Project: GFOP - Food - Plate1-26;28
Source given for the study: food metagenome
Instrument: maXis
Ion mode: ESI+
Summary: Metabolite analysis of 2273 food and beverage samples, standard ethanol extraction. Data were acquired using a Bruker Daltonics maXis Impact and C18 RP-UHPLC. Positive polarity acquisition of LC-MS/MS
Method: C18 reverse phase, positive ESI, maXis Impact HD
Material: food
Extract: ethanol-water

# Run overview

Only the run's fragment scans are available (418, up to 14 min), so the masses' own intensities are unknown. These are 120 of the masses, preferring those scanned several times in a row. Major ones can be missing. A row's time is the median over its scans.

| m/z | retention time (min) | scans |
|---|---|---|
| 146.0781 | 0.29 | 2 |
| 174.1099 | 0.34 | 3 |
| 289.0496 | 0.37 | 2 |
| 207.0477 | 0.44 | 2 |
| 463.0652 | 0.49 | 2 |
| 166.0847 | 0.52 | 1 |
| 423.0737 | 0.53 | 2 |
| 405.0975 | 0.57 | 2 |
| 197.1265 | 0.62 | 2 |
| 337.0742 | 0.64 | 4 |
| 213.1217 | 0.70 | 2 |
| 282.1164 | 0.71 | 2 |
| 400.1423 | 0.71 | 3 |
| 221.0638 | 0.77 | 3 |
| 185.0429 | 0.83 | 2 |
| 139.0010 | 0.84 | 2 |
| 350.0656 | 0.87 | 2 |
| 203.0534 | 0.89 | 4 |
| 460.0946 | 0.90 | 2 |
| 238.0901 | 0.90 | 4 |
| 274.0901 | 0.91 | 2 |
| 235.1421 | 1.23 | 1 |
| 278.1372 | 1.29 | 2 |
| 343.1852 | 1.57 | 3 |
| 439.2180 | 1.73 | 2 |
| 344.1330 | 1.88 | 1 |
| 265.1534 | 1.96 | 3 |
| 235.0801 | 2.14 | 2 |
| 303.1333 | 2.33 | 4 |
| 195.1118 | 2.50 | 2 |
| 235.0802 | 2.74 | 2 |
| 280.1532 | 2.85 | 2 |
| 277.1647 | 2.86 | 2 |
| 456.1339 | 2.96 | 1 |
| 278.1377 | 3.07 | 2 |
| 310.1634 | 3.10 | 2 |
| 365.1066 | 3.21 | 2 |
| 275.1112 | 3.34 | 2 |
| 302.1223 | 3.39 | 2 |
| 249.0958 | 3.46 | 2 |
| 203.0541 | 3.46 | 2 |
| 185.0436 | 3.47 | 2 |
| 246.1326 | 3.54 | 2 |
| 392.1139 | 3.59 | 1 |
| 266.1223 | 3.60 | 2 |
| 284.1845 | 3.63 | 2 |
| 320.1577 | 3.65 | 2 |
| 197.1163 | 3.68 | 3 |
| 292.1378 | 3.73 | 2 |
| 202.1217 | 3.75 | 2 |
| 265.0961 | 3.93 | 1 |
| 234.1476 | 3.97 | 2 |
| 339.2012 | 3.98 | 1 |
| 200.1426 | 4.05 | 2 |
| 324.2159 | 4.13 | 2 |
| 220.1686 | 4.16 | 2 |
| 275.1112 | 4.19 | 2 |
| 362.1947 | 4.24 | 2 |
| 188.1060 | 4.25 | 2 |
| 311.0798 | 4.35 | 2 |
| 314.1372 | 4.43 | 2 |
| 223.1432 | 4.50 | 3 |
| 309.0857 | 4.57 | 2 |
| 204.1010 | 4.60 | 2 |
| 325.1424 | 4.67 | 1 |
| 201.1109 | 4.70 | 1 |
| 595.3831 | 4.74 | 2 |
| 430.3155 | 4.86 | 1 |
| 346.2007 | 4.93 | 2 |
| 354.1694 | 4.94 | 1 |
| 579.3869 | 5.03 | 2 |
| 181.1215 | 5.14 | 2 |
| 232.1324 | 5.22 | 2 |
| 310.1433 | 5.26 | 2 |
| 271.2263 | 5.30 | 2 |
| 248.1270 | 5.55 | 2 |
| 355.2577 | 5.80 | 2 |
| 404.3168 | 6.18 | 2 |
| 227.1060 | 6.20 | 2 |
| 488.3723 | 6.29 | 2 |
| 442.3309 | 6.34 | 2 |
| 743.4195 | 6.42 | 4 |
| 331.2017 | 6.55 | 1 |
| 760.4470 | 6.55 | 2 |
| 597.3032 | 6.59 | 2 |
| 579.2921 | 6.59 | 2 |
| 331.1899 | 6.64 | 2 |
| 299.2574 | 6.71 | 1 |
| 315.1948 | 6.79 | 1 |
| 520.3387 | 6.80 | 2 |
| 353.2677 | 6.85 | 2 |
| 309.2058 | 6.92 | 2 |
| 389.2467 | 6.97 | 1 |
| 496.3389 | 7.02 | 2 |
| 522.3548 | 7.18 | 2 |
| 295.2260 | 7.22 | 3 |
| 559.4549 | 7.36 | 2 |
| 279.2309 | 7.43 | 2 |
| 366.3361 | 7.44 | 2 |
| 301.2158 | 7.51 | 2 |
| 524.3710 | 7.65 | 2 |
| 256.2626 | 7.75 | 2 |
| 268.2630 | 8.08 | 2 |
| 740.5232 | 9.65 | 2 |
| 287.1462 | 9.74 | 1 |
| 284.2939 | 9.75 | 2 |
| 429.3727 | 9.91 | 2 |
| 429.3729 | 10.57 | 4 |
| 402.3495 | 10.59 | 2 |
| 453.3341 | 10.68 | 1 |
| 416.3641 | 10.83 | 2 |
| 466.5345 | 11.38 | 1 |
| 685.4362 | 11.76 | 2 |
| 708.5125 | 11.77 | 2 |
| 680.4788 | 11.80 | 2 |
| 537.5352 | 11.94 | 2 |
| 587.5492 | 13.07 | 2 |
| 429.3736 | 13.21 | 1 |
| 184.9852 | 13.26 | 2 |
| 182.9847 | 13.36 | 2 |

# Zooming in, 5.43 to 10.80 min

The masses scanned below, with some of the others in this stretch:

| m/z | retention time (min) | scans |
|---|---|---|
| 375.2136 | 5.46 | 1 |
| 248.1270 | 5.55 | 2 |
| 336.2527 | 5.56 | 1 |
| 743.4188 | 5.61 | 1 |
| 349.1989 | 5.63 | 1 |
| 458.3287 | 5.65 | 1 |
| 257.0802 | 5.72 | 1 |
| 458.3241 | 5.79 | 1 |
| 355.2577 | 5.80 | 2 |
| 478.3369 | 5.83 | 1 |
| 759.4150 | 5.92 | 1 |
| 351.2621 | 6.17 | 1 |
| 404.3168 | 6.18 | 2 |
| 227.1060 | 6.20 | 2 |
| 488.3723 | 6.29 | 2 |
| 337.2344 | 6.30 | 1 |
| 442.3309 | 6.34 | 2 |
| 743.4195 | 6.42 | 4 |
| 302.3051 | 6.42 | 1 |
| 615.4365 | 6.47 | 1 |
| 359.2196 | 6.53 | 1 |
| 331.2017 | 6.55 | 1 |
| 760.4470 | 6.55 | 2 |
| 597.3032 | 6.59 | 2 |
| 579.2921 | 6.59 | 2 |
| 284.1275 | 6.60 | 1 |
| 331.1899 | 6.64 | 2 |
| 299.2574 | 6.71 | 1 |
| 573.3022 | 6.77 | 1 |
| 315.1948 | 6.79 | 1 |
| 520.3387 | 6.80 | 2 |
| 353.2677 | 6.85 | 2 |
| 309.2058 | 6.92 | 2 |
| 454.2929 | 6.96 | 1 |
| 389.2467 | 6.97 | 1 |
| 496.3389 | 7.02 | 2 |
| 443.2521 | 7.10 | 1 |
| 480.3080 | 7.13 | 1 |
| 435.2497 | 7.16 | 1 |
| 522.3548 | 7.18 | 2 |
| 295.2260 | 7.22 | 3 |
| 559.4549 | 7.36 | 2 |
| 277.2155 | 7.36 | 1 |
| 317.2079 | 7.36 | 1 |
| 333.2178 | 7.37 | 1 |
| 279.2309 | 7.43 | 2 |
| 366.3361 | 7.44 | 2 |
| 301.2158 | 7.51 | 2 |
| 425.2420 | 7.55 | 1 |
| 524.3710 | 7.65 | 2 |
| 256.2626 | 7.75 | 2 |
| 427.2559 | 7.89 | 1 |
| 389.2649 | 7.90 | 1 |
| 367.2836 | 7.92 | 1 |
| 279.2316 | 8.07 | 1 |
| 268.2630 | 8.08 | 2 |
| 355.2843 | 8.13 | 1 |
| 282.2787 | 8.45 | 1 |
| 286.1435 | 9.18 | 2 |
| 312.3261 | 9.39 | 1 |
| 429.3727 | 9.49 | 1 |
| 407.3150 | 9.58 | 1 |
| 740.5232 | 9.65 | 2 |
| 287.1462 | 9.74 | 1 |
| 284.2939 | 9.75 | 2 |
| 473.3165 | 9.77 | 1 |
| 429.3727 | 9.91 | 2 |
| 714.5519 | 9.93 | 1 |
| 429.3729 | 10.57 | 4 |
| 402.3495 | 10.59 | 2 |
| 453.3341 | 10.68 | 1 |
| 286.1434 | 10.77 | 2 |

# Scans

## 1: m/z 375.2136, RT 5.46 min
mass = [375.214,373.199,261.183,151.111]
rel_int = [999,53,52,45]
Ion formula probably C20H32NaO5+. Confidence 0.64.
Peaks: 151.111 C10H15O+; 261.183 C17H25O2+; 375.214 C20H32NaO5+ (precursor)

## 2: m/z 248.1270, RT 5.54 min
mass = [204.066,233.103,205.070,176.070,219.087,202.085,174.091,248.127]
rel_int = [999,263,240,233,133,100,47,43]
C14H18NO3+; most likely C14H17NO3 as [M+H]+. No structure assigned.

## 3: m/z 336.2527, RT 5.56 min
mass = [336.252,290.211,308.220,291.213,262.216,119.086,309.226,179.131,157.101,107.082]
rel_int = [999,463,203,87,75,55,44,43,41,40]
Ion formula probably C20H34NO3+. Confidence 0.57.
Peaks: 119.086 C9H11+; 157.101 C12H13+; 262.216 C17H28NO+ loss of C3H6O2; 290.211 C18H28NO2+ loss of C2H6O; 308.220 C18H30NO3+ loss of C2H4; 336.252 C20H34NO3+ (precursor)

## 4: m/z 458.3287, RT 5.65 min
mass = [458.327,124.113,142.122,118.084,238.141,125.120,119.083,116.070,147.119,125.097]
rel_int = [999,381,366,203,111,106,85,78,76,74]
Small ions: 116.070 C5H10NO2+. Formula: undetermined. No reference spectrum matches.

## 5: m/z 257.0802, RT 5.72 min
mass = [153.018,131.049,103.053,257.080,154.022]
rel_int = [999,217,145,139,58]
Neutral formula C15H12O4 ([M+H]+); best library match Pinocembrin, SMILES O=C1CC(c2ccccc2)Oc2cc(O)cc(O)c21.
Peaks: 103.053 C8H7+; 131.049 C9H7O+; 153.018 C7H5O4+; 257.080 C15H13O4+ (precursor)

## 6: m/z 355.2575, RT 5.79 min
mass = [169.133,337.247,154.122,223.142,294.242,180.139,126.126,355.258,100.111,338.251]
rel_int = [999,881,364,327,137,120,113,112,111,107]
C19H35N2O4+; most likely C19H34N2O4 as [M+H]+. No structure assigned. Confidence 0.73.
Peaks: 100.111 C6H14N+; 154.122 C9H16NO+; 169.133 C9H17N2O+; 223.142 C12H19N2O2+; 294.242 C18H32NO2+ loss of CH3NO2; 337.247 C19H33N2O3+ loss of H2O; 355.258 C19H35N2O4+ (precursor)

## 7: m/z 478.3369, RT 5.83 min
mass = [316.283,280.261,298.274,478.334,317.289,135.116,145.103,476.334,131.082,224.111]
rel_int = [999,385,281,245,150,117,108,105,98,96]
C24H48NO8+; most likely C24H47NO8 as [M+H]+. No structure assigned. Confidence 0.90.
Peaks: 135.116 C10H15+; 224.111 C8H18NO6+; 280.261 C18H34NO+; 316.283 C18H38NO3+; 478.334 C24H48NO8+ (precursor)

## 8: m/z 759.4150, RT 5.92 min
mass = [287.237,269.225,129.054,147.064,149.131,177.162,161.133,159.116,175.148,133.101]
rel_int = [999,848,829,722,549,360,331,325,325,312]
C38H63O15+; most likely C38H62O15 as [M+H]+. No structure assigned. Confidence 0.81.
Peaks: 129.054 C6H9O3+; 133.101 C10H13+; 147.064 C6H11O4+; 149.131 C11H17+; 159.116 C12H15+; 177.162 C13H21+; 269.225 C20H29+; 287.237 C20H31O+

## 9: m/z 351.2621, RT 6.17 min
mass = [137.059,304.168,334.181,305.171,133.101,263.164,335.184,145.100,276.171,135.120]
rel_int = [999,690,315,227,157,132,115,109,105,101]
Small ions: 145.100 C11H13+, 133.101 C10H13+. Formula: undetermined. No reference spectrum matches.

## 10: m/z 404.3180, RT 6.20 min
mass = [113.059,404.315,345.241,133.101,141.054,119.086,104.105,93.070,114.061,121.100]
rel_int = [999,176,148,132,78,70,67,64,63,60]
Small ions: 141.054 C7H9O3+, 133.101 C10H13+, 121.100 C9H13+, 93.070 C7H9+. Tentative formulas, best first: C22H46NO3S+, score 0.48. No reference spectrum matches.

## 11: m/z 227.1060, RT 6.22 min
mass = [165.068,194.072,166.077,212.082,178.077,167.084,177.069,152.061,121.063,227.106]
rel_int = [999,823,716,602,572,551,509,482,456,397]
[M+H]+ of C15H14O2; best candidate, uncertain: Pinosylvin methyl ether, COc1cc(O)cc(C=Cc2ccccc2)c1. Confidence 0.62. Class: Stilbenes.
Peaks: 121.063 C8H9O+; 152.061 C12H8+•; 165.068 C13H9+ loss of C2H6O2; 166.077 C13H10+•; 167.084 C13H11+ loss of C2H4O2; 177.069 C14H9+; 178.077 C14H10+•; 194.072 C14H10O+•; 212.082 C14H12O2+•; 227.106 C15H15O2+ (precursor)
Ranked candidates for C15H14O2 [M+H]+: Pinosylvin methyl ether, COc1cc(O)cc(C=Cc2ccccc2)c1 (62%); 5-methoxy-2-[(E)-2-phenylethenyl]phenol, COc1ccc(C=Cc2ccccc2)c(O)c1 (6%); other (32%)

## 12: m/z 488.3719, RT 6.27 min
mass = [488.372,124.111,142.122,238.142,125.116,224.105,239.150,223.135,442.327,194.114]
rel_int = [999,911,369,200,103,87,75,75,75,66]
Ion formula probably C30H50NO4+. Confidence 0.54.
Peaks: 124.111 C8H14N+; 142.122 C8H16NO+; 224.105 C15H14NO+; 238.142 C13H20NO3+; 488.372 C30H50NO4+ (precursor)
Ranked candidates for C30H49NO4 [M+H]+: CCC(C)C(CC(=O)CN)C(=O)OC1CCC2(C)C(CCC3C2CCC2(C)C(C(C)=O)CCC32)C1 (5%); CC(=O)C1CCC2C3CCC4CC(OC(=O)C(CC(=O)C(C)N)C(C)C)CCC4(C)C3CCC12C (4%); CC(=O)C1CCC2C3CCC4CC(OC(=O)C(CC(=O)CN)CC(C)C)CCC4(C)C3CCC12C (4%); other (87%)

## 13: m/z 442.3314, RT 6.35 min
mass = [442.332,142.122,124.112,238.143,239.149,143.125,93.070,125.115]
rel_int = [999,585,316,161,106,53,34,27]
Ion formula probably C28H44NO3+. Confidence 0.53.
Peaks: 93.070 C7H9+; 124.112 C8H14N+; 142.122 C8H16NO+; 238.143 C13H20NO3+; 239.149 C13H21NO3+•

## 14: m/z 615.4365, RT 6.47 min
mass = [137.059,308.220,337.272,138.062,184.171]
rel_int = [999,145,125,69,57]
Composition C36H59N2O6+; not identified further. Confidence 1.00.
Peaks: 137.059 C8H9O2+; 308.220 C18H30NO3+; 337.272 C21H37O3+

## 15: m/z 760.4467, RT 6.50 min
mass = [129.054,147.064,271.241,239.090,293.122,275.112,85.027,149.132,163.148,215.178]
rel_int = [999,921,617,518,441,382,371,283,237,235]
C38H66NO14+; most likely C38H62O14 as [M+NH4]+. No structure assigned. Confidence 0.99.
Peaks: 85.027 C4H5O2+; 129.054 C6H9O3+; 147.064 C6H11O4+; 149.132 C11H17+; 163.148 C12H19+; 215.178 C16H23+; 239.090 C12H15O5+; 271.241 C20H31+; 275.112 C12H19O7+; 293.122 C12H21O8+

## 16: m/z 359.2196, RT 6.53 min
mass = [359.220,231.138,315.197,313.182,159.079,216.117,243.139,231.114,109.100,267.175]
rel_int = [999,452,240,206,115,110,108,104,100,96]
Small ions: 109.100 C8H13+. Formula: undetermined. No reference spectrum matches.

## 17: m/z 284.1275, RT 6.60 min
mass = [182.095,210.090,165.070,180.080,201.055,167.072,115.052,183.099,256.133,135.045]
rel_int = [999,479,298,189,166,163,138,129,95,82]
C17H18NO3+; most likely C17H17NO3 as [M+H]+. No structure assigned. Confidence 0.95.
Peaks: 165.070 C13H9+; 167.072 C12H9N+•; 180.080 C13H10N+; 182.095 C13H12N+; 210.090 C14H12NO+ loss of C3H6O2; 256.133 C16H18NO2+ loss of CO

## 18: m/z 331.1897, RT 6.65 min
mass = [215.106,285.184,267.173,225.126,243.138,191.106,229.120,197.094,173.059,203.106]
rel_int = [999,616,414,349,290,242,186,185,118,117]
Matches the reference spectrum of carnosol. Formula C20H26O4, ion [M+H]+, structure Oc1c(C(C)C)cc2c(c1O)C13CCCC(C)(C)C1CC2OC3=O.
Peaks: 173.059 C11H9O2+; 191.106 C12H15O2+; 197.094 C14H13O+; 203.106 C13H15O2+; 215.106 C14H15O2+; 225.126 C16H17O+; 229.120 C15H17O2+; 243.138 C16H19O2+ loss of C4H8O2; 267.173 C19H23O+ loss of CH2O2 + H2O; 285.184 C19H25O2+ loss of CH2O2

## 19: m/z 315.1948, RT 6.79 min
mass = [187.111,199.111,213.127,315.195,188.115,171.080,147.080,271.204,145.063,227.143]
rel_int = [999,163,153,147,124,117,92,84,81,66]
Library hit: 1,4a-dimethyl-9-oxo-7-propan-2-yl-3,4,10,10a-tetrahydro-2H-phenanthrene-1-carboxylic acid; C20H26O3; [M+H]+; CC(C)c1ccc2c(c1)C(=O)CC1C(C)(C(=O)O)CCCC21C.
Peaks: 145.063 C10H9O+; 147.080 C10H11O+; 171.080 C12H11O+; 187.111 C13H15O+; 199.111 C14H15O+; 213.127 C15H17O+; 227.143 C16H19O+ loss of C4H8O2; 271.204 C19H27O+ loss of CO2; 315.195 C20H27O3+ (precursor)

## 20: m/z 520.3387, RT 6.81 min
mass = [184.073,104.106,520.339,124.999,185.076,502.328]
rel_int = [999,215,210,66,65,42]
LPC 18:2, C26H50NO7P, [M+H]+; lysophosphatidylcholine by its class-specific fragments.
Peaks: 104.106 C5H14NO+; 124.999 C2H6O4P+; 184.073 C5H15NO4P+; 502.328 C26H49NO6P+ loss of H2O; 520.339 C26H51NO7P+ (precursor)

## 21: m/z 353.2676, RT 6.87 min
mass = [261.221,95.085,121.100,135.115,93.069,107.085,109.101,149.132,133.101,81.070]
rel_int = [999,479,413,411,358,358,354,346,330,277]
Composition C21H37O4+; not identified further. Confidence 1.00.
Peaks: 81.070 C6H9+; 93.069 C7H9+; 95.085 C7H11+; 107.085 C8H11+; 109.101 C8H13+; 133.101 C10H13+; 135.115 C10H15+; 149.132 C11H17+; 261.221 C18H29O+ loss of C3H8O3

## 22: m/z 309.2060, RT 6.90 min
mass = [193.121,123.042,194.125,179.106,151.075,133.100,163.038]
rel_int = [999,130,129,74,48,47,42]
C18H29O4+; most likely C18H28O4 as [M+H]+. No structure assigned. Confidence 0.77.
Peaks: 133.100 C10H13+; 151.075 C9H11O2+; 163.038 C9H7O3+; 179.106 C11H15O2+; 193.121 C12H17O2+

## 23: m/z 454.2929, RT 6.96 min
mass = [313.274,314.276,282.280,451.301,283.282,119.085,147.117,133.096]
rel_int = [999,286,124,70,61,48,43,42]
Fragments are those of a lysophosphatidylethanolamine. Mass fits LPE 16:0, C21H44NO7P, as [M+H]+.
Peaks: 119.085 C9H11+; 313.274 C19H37O3+

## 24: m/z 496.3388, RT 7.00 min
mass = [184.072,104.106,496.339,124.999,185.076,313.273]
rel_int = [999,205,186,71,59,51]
Level 3: LPC 16:0 | C24H50NO7P | [M+H]+.
Peaks: 104.106 C5H14NO+; 124.999 C2H6O4P+; 184.072 C5H15NO4P+; 313.273 C19H37O3+; 496.339 C24H51NO7P+ (precursor)

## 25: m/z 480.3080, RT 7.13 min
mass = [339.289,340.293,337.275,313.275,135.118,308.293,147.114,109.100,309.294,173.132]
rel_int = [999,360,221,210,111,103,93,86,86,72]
lysophosphatidylethanolamine; LPE 18:1; C23H46NO7P; [M+H]+.
Peaks: 109.100 C8H13+; 173.132 C13H17+; 308.293 C20H38NO+; 313.275 C22H35N+•; 339.289 C21H39O3+

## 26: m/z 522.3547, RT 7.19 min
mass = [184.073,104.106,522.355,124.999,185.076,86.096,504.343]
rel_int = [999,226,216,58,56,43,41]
LPC 18:1, C26H52NO7P, [M+H]+; lysophosphatidylcholine by its class-specific fragments.
Peaks: 86.096 C5H12N+; 104.106 C5H14NO+; 124.999 C2H6O4P+; 184.073 C5H15NO4P+; 504.343 C26H51NO6P+ loss of H2O; 522.355 C26H53NO7P+ (precursor)

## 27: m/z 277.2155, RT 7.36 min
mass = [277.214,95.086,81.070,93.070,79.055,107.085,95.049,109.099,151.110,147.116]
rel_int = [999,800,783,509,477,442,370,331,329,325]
Composition C18H29O2+; not identified further. Confidence 1.00.
Peaks: 79.055 C6H7+; 81.070 C6H9+; 93.070 C7H9+; 95.049 C6H7O+; 95.086 C7H11+; 107.085 C8H11+; 147.116 C11H15+; 277.214 C18H29O2+ (precursor)

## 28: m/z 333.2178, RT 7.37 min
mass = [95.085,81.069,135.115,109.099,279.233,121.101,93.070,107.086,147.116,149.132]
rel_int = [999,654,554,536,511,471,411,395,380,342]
Small ions: 149.132 C11H17+, 147.116 C11H15+, 121.101 C9H13+, 107.086 C8H11+, 95.085 C7H11+, 93.070 C7H9+, 81.069 C6H9+. Formula: undetermined. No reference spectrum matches.

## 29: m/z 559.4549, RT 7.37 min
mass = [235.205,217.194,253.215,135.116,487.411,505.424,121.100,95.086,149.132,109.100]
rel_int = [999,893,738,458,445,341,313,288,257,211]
C32H63O7+; most likely C32H62O7 as [M+H]+. No structure assigned. Confidence 0.94.
Peaks: 95.086 C7H11+; 109.100 C8H13+; 121.100 C9H13+; 135.116 C10H15+; 149.132 C11H17+; 217.194 C16H25+; 235.205 C16H27O+; 253.215 C16H29O2+; 487.411 C32H55O3+; 505.424 C32H57O4+ loss of 3 H2O
Ranked candidates for C32H62O7 [M+H]+: O=C(O)CCCCCCCCC(O)CCCCCCOC(=O)CCCCCCCCC(O)CCCCCCO (17%); O=C(O)CCCCCCCCC(CCCCCCO)OC(=O)CCCCCCCCC(O)CCCCCCO (6%); other (77%)

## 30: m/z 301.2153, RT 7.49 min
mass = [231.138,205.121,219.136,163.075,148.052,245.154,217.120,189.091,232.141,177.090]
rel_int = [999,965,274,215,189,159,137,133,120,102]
Composition C20H29O2+; not identified further. Confidence 1.00.
Peaks: 148.052 C9H8O2+•; 163.075 C10H11O2+; 177.090 C11H13O2+; 205.121 C13H17O2+ loss of C7H12; 217.120 C14H17O2+ loss of C6H12; 219.136 C14H19O2+ loss of C6H10; 231.138 C15H19O2+ loss of C5H10; 245.154 C16H21O2+ loss of C4H8
Ranked candidates for C20H28O2 [M+H]+: C=C(C)c1cc2c(c(OC)c1O)C1(C)CCCC(C)(C)C1C2 (9%); COc1c(C(C)C)cc2c(c1O)C1=C(CC2)C(C)(C)CCC1 (in silico) (3%); other (88%)

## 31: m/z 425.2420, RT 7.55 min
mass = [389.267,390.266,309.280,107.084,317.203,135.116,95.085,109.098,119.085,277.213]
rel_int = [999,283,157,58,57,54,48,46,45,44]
Small ions: 135.116 C10H15+, 107.084 C8H11+. Formula: undetermined. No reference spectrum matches.

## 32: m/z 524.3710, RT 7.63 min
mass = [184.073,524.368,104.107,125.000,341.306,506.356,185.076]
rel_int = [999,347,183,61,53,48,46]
lysophosphatidylcholine; LPC 18:0; C26H54NO7P; [M+H]+.
Peaks: 104.107 C5H14NO+; 184.073 C5H15NO4P+; 506.356 C26H53NO6P+ loss of H2O; 524.368 C26H55NO7P+ (precursor)

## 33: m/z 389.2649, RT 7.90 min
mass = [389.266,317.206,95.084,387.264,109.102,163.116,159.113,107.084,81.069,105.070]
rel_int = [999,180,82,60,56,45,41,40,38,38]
Ion formula probably C22H38NaO4+.

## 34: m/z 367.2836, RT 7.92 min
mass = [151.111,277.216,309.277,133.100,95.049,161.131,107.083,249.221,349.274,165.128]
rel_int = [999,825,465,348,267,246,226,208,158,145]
Ion formula probably C22H39O4+. Confidence 0.80.
Peaks: 95.049 C6H7O+; 133.100 C10H13+; 151.111 C10H15O+; 161.131 C12H17+; 165.128 C11H17O+; 249.221 C17H29O+; 277.216 C18H29O2+ loss of C4H10O2; 309.277 C20H37O2+ loss of C2H2O2; 349.274 C22H37O3+ loss of H2O

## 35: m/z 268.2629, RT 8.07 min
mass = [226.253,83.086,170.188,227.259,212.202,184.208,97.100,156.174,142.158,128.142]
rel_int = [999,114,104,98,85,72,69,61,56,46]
Composition C17H34NO+; not identified further. Confidence 0.98.
Peaks: 83.086 C6H11+; 97.100 C7H13+; 142.158 C9H20N+; 156.174 C10H22N+; 226.253 C15H32N+ loss of C2H2O
Ranked candidates for C17H33NO [M+H]+: CCCCC=CCCCCCCCCCNC(C)=O (in silico) (10%); other (90%)

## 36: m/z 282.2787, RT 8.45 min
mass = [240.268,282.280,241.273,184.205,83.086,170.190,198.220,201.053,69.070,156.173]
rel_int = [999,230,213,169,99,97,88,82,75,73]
Composition C18H36NO+; not identified further. Confidence 1.00.
Peaks: 69.070 C5H9+; 83.086 C6H11+; 156.173 C10H22N+; 170.190 C11H24N+; 184.205 C12H26N+ loss of C6H10O; 198.220 C13H28N+ loss of C5H8O; 240.268 C16H34N+ loss of C2H2O; 282.280 C18H36NO+ (precursor)
Ranked candidates for C18H35NO [M+H]+: CCCCCCC=CCCCCCCCCNC(C)=O (in silico) (16%); other (84%)

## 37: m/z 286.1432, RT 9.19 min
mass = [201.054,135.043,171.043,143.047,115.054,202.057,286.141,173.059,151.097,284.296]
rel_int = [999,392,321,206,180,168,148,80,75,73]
C17H19NO3, seen as [M+H]+. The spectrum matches Piperine, O=C(C=CC=Cc1ccc2c(c1)OCO2)N1CCCCC1 (MSI level 2).
Peaks: 115.054 C9H7+; 135.043 C8H7O2+; 171.043 C11H7O2+; 173.059 C11H9O2+ (piece *C=CC=Cc1ccc2c(c1)OCO2); 201.054 C12H9O3+ (piece *C(=O)C=CC=Cc1ccc2c(c1)OCO2); 286.141 C17H20NO3+ (precursor)

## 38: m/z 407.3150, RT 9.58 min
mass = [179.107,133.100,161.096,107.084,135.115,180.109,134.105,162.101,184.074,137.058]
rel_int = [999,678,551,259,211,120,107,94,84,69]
C25H43O4+; most likely C25H42O4 as [M+H]+. No structure assigned. Confidence 0.92.
Peaks: 107.084 C8H11+; 133.100 C10H13+; 137.058 C8H9O2+; 161.096 C11H13O+; 179.107 C11H15O2+
Ranked candidates for C25H42O4 [M+H]+: CCCCCCCCCCCCCC(=O)OC1CC(C)(C)C2=CC(=O)OC2(C)C1 (in silico) (21%); other (79%)

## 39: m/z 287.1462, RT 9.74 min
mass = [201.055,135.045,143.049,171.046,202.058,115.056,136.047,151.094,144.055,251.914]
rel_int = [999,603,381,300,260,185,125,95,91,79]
Composition C17H20NO3+; not identified further. The selected precursor is its M+1 isotope peak.

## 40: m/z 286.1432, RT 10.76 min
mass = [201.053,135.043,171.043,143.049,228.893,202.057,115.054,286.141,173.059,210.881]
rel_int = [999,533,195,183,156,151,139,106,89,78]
Composition C17H20NO3+; not identified further. Confidence 1.00.
Peaks: 115.054 C9H7+; 135.043 C8H7O2+; 143.049 C10H7O+; 171.043 C11H7O2+; 173.059 C11H9O2+; 201.053 C12H9O3+ loss of C5H11N; 286.141 C17H20NO3+ (precursor)

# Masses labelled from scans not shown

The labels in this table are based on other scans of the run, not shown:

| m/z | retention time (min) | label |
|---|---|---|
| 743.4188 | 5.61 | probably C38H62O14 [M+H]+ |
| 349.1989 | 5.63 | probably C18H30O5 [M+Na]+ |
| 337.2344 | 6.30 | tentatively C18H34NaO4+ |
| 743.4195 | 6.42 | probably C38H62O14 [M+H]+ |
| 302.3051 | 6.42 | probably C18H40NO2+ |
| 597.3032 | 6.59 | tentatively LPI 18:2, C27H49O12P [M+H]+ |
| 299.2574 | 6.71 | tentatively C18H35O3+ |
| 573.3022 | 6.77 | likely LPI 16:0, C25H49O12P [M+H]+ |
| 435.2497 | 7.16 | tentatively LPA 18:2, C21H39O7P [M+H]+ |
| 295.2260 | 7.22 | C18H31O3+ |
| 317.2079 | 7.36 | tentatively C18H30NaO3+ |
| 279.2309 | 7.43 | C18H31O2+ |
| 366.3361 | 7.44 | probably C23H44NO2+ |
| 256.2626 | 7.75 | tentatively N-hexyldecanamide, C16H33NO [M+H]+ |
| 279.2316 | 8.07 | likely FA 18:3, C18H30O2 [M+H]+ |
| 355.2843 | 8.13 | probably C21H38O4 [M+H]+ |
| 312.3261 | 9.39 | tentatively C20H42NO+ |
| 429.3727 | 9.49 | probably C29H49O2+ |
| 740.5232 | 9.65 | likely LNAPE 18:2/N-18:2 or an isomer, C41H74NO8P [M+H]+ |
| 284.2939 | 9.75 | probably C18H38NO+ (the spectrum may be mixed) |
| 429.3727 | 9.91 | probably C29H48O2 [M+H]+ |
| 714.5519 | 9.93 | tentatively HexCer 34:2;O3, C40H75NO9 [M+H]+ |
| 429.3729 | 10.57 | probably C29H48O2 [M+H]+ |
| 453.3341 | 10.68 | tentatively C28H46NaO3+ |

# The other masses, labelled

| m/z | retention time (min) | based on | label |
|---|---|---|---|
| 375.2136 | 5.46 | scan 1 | tentatively C20H32NaO5+ |
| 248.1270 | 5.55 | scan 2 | probably C14H17NO3 [M+H]+ |
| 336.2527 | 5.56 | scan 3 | tentatively C20H34NO3+ |
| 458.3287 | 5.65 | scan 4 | unassigned |
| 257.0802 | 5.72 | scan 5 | putatively Pinocembrin, C15H12O4 [M+H]+ |
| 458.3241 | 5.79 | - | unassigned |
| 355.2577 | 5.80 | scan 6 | probably C19H34N2O4 [M+H]+ |
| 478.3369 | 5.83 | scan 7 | probably C24H47NO8 [M+H]+ |
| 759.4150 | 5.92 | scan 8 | probably C38H62O15 [M+H]+ |
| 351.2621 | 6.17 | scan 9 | unassigned |
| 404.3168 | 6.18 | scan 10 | unassigned |
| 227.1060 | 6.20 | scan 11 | tentatively Pinosylvin methyl ether, C15H14O2 [M+H]+ |
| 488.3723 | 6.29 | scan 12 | tentatively C30H50NO4+ |
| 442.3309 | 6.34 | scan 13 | tentatively C28H44NO3+ |
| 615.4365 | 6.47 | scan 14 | C36H59N2O6+ |
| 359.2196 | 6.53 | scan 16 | unassigned |
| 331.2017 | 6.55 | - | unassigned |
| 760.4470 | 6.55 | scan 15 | probably C38H62O14 [M+NH4]+ |
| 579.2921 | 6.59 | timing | probably [M+H-H2O]+ of the molecule that gives 597.3032 (tentatively LPI 18:2) |
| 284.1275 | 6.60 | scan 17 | probably C17H17NO3 [M+H]+ |
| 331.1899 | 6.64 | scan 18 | putatively carnosol, C20H26O4 [M+H]+ |
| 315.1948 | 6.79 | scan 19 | putatively 1,4a-dimethyl-9-oxo-7-propan-2-yl-3,4,10,10a-tetrahydro-2H-phenanthrene-1-carboxylic acid, C20H26O3 [M+H]+ |
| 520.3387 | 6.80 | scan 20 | LPC 18:2, C26H50NO7P [M+H]+ |
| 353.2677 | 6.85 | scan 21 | C21H37O4+ |
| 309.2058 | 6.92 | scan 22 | probably C18H28O4 [M+H]+ |
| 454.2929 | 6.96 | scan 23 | LPE 16:0, C21H44NO7P [M+H]+ |
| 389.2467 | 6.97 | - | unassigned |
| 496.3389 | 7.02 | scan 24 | LPC 16:0, C24H50NO7P [M+H]+ |
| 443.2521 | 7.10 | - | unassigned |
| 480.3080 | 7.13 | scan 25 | LPE 18:1, C23H46NO7P [M+H]+ |
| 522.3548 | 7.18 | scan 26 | LPC 18:1, C26H52NO7P [M+H]+ |
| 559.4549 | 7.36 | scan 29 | probably C32H62O7 [M+H]+ |
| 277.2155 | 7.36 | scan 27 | C18H29O2+ |
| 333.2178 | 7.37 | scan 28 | unassigned |
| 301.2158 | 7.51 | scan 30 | C20H29O2+ |
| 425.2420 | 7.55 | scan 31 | unassigned |
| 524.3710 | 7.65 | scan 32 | LPC 18:0, C26H54NO7P [M+H]+ |
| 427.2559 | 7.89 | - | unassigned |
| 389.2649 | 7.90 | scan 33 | tentatively C22H38NaO4+ |
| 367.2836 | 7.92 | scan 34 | tentatively C22H39O4+ |
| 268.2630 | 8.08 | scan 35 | C17H34NO+ |
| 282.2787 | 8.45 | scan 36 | C18H36NO+ |
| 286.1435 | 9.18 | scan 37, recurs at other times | putatively Piperine, C17H19NO3 [M+H]+ (perhaps background, or a peak's tail) |
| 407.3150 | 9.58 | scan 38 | probably C25H42O4 [M+H]+ |
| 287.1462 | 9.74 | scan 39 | perhaps an isotope peak of C17H20NO3+ |
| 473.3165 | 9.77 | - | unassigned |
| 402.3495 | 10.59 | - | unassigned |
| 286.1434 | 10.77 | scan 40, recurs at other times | C17H20NO3+ (perhaps background, or a peak's tail) |

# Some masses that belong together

- At 6.59 min, 2 masses probably come from one molecule, tentatively LPI 18:2 (C27H49O12P): 597.3032 [M+H]+ and 579.2921 [M+H-H2O]+.